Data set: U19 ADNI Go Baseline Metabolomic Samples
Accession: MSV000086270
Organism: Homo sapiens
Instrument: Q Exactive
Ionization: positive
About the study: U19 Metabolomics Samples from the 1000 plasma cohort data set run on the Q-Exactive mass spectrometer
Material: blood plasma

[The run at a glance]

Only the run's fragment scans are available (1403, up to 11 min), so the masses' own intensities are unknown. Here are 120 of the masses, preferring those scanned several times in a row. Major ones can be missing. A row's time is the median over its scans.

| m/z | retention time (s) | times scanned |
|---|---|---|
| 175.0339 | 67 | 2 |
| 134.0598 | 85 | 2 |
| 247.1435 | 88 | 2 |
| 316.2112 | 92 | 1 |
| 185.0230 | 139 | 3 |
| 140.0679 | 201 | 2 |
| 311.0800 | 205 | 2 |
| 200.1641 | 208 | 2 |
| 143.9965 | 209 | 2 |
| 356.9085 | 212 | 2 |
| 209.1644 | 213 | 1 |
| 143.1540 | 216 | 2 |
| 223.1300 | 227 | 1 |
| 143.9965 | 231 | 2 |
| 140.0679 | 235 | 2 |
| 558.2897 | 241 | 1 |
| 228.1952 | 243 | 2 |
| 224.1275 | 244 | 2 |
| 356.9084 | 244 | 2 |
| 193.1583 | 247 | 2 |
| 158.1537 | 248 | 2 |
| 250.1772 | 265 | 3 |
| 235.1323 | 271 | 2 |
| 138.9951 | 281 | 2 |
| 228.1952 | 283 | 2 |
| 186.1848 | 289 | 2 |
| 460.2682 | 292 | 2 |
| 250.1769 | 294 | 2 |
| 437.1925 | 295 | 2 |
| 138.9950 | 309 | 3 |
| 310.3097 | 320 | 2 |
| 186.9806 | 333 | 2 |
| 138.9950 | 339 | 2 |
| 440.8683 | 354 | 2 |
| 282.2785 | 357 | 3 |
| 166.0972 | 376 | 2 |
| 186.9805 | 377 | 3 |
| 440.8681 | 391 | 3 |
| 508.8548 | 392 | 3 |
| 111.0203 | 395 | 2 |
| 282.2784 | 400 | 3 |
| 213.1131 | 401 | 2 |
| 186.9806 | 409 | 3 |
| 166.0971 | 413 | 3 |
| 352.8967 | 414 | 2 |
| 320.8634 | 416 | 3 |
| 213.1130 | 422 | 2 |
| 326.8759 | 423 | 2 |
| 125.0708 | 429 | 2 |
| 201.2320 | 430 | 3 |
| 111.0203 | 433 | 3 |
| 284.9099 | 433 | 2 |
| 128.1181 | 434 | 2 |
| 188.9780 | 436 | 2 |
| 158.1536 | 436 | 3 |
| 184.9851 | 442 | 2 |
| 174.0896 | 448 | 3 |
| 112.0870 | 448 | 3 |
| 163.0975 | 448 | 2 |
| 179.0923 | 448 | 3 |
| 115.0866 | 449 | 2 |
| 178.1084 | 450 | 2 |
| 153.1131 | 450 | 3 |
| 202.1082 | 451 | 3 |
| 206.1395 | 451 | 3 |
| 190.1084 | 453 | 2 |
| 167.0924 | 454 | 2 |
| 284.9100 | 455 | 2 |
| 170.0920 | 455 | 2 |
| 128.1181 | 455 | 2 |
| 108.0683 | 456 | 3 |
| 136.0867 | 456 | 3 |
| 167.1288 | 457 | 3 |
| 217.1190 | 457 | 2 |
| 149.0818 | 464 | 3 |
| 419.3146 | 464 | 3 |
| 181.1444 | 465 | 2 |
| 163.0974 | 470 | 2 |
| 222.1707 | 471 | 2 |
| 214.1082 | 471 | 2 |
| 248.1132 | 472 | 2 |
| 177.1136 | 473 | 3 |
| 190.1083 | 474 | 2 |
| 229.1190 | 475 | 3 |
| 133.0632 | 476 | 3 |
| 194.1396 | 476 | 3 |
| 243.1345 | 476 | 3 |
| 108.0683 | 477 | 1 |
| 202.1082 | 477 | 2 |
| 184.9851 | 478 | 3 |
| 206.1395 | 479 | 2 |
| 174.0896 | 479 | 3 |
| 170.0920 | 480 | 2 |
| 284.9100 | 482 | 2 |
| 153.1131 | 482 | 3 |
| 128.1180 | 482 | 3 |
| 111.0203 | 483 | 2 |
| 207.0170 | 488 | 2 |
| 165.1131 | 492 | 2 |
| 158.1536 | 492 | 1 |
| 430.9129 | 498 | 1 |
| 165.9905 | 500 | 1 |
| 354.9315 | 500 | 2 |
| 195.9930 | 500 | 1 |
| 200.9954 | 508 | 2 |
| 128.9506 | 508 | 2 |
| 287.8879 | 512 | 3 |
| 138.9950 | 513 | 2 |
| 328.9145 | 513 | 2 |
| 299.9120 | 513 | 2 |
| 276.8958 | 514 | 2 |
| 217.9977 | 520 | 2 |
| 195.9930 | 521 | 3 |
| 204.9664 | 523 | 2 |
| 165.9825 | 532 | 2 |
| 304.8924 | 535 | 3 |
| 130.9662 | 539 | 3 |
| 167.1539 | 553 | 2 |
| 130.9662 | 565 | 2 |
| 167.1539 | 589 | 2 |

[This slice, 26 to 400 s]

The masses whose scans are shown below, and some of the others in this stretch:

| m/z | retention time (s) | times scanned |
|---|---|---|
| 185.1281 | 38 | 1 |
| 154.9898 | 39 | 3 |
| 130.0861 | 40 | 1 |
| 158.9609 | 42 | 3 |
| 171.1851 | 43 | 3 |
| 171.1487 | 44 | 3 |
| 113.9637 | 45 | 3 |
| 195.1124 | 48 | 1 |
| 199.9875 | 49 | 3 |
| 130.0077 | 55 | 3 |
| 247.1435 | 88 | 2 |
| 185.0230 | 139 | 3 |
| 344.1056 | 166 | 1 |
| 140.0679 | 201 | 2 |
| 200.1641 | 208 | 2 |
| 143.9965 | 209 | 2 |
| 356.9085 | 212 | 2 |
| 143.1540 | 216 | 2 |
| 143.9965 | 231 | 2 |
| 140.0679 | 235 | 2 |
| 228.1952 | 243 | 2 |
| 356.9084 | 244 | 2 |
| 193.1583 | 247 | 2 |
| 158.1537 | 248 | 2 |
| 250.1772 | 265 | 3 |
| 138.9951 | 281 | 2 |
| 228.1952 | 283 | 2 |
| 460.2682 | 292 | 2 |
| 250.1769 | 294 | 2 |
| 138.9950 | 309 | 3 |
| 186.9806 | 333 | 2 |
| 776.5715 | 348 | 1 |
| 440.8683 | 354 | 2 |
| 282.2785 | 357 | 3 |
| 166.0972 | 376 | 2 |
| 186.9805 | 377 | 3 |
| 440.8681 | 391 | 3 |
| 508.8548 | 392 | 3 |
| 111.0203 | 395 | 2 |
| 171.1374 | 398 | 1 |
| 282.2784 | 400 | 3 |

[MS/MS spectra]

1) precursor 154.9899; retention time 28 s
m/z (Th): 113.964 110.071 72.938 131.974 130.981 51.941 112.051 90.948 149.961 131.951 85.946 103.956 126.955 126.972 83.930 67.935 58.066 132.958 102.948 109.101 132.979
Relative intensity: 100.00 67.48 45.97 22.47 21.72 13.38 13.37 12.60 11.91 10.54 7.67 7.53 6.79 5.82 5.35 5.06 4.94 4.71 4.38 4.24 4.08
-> Likely inorganic or metal-containing ion.

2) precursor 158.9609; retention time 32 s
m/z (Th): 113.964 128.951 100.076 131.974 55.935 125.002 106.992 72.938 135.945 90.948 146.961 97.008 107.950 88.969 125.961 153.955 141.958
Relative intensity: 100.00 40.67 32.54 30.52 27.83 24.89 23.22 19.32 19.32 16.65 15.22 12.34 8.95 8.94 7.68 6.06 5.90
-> Likely inorganic or metal-containing ion.

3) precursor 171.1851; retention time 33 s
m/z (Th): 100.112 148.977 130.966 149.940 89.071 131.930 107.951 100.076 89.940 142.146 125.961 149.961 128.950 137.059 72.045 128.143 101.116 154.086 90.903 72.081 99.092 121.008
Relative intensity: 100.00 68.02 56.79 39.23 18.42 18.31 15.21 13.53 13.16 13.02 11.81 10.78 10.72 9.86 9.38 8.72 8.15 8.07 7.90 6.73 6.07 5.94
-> Likely formula C10H22N2 ([M+H]+, ion C10H23N2+). Much of the strong signal is not assigned to this ion.

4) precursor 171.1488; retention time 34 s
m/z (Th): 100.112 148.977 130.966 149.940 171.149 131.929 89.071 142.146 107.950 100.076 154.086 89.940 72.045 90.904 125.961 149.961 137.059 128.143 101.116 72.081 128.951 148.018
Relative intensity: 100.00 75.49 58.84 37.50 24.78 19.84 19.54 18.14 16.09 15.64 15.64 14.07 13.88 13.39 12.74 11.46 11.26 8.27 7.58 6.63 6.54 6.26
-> Likely formula C9H18N2O ([M+H]+, ion C9H19N2O+). Much of the strong signal is not assigned to this ion.

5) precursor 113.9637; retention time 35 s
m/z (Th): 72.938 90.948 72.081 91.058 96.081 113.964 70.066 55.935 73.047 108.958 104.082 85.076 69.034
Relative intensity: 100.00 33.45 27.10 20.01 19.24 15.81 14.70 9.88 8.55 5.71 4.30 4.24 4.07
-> Likely iron adduct ion: FeC2H4NO+. A better scan would help confirm this.

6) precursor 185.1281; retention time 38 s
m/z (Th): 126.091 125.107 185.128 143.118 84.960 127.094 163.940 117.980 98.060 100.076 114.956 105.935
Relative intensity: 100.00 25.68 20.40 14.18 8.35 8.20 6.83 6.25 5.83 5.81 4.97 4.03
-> Tentatively N-[3-(2-oxopyrrolidin-1-yl)propyl]acetamide, CC(=O)NCCCN1CCCC1=O (C9H16N2O2, [M+H]+).
Candidates for C9H16N2O2 [M+H]+, with the chance of each: N-[3-(2-oxopyrrolidin-1-yl)propyl]acetamide, CC(=O)NCCCN1CCCC1=O: 0.51 | other: 0.49
Peaks: 98.060: C5H8NO+ (loss of C4H9NO) | 100.076: C5H10NO+ (loss of C4H7NO) | 125.107: C7H13N2+ (loss of C2H4O2) | 126.091: C7H12NO+ (loss of C2H5NO) | 143.118: C7H15N2O+ (loss of C2H2O) | 185.128: precursor

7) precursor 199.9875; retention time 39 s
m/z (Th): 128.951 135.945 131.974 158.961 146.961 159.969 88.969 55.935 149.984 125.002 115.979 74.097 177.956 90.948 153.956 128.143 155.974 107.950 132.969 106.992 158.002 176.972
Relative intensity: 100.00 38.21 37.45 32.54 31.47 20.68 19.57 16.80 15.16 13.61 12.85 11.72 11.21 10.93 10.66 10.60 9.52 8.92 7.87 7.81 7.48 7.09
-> Likely inorganic or metal-containing ion.

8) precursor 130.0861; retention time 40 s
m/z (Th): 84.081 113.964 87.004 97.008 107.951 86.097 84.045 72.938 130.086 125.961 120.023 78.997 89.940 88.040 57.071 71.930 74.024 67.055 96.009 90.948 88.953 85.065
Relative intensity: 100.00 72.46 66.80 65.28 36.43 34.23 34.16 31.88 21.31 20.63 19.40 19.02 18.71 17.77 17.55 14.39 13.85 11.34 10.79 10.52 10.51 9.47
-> Likely formula C6H11NO2 ([M+H]+, ion C6H12NO2+). Much of the strong signal is not assigned to this ion.

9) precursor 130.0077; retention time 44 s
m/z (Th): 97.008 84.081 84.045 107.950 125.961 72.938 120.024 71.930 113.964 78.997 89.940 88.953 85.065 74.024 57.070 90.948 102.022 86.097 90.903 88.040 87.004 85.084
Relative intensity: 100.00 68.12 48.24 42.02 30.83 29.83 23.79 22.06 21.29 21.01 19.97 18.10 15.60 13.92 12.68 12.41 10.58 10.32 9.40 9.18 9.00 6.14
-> No confident formula. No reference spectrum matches.

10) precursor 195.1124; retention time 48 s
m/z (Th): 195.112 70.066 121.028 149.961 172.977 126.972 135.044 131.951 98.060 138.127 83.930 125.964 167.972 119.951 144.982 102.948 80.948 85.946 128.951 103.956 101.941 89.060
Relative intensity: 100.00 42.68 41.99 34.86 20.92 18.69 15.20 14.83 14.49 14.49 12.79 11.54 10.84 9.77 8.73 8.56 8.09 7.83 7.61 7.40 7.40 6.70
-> Best ion formula, uncertain: C10H15N2O2+.

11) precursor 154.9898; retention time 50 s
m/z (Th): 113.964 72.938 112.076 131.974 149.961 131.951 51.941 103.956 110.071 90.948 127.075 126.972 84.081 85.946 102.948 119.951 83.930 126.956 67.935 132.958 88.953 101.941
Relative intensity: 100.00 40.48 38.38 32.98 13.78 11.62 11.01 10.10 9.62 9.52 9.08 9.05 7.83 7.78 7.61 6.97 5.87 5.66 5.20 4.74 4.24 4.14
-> Likely inorganic or metal-containing ion.

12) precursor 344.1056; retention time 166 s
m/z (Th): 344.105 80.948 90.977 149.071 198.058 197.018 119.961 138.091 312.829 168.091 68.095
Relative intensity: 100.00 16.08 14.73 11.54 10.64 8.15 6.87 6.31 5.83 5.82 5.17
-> Best ion formula, uncertain: C17H18N3O3S+. A better scan would help confirm this.

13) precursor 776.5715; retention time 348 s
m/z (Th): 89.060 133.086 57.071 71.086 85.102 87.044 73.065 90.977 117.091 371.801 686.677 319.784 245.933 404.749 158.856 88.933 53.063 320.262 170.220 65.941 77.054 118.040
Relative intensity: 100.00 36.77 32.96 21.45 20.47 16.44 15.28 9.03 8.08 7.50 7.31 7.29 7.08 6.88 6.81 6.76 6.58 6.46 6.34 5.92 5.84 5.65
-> Likely formula C38H78O14 ([M+NH4]+, ion C38H82NO14+). Likely class: Organooxygen compounds.
Candidates for C38H78O14 [M+NH4]+, with the chance of each: CCCCCCCCCCCCOCCOCCOCCOCCOCCOCCOCCOCCOCCOCCOCCOCCOCCO: 0.47 | other: 0.53
Peaks: 57.071: C4H9+ | 71.086: C5H11+ | 73.065: C4H9O+ | 85.102: C6H13+ | 87.044: C4H7O2+ | 89.060: C4H9O2+ | 117.091: C6H13O2+ | 133.086: C6H13O3+

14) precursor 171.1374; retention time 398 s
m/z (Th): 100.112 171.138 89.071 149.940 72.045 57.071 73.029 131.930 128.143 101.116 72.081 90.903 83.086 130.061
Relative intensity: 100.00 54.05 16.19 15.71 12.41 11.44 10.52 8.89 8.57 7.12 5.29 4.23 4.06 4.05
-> Best ion formula, uncertain: C10H19O2+. May be an in-source fragment. Much of the strong signal is not assigned to this ion.

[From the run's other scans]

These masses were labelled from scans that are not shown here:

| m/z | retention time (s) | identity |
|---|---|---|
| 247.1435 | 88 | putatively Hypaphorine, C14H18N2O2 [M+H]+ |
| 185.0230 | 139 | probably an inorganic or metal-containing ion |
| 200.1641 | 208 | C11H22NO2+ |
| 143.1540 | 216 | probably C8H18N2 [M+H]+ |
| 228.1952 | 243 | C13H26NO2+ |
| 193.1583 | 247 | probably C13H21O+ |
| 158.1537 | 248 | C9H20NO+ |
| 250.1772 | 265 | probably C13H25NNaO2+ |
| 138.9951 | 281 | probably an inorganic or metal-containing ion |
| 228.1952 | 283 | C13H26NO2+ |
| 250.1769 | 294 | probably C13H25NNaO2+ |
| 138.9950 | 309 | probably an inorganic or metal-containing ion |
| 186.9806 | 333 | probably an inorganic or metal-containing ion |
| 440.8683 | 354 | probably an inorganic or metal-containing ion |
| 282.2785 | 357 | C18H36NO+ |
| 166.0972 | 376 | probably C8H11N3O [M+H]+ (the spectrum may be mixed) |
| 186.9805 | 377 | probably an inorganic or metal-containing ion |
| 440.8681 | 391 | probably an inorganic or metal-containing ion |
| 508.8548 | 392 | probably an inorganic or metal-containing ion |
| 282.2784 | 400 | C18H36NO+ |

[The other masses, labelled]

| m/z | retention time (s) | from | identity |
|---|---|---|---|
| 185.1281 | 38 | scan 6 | tentatively N-[3-(2-oxopyrrolidin-1-yl)propyl]acetamide, C9H16N2O2 [M+H]+ |
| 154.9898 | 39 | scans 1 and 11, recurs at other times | probably an inorganic or metal-containing ion (perhaps background, or a peak's tail) |
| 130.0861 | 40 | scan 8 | probably C6H11NO2 [M+H]+ (the spectrum may be mixed) |
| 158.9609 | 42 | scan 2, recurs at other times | probably an inorganic or metal-containing ion (perhaps background, or a peak's tail) |
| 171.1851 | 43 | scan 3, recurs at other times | probably C10H22N2 [M+H]+ (the spectrum may be mixed) (perhaps background, or a peak's tail) |
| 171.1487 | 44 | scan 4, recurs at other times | probably C9H18N2O [M+H]+ (the spectrum may be mixed) (perhaps background, or a peak's tail) |
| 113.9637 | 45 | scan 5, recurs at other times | probably an iron adduct ion (perhaps background, or a peak's tail) |
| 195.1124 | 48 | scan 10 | tentatively C10H15N2O2+ |
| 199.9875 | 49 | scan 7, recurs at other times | probably an inorganic or metal-containing ion (perhaps background, or a peak's tail) |
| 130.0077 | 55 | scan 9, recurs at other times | no label (perhaps background, or a peak's tail) |
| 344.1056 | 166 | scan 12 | tentatively C17H18N3O3S+ |
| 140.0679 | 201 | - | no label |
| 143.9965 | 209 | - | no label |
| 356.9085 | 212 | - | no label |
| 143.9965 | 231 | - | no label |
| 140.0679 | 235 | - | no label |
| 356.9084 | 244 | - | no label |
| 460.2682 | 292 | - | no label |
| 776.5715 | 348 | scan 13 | probably C38H78O14 [M+NH4]+ |
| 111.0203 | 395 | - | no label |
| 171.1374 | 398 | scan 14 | tentatively C10H19O2+ (the spectrum may be mixed) |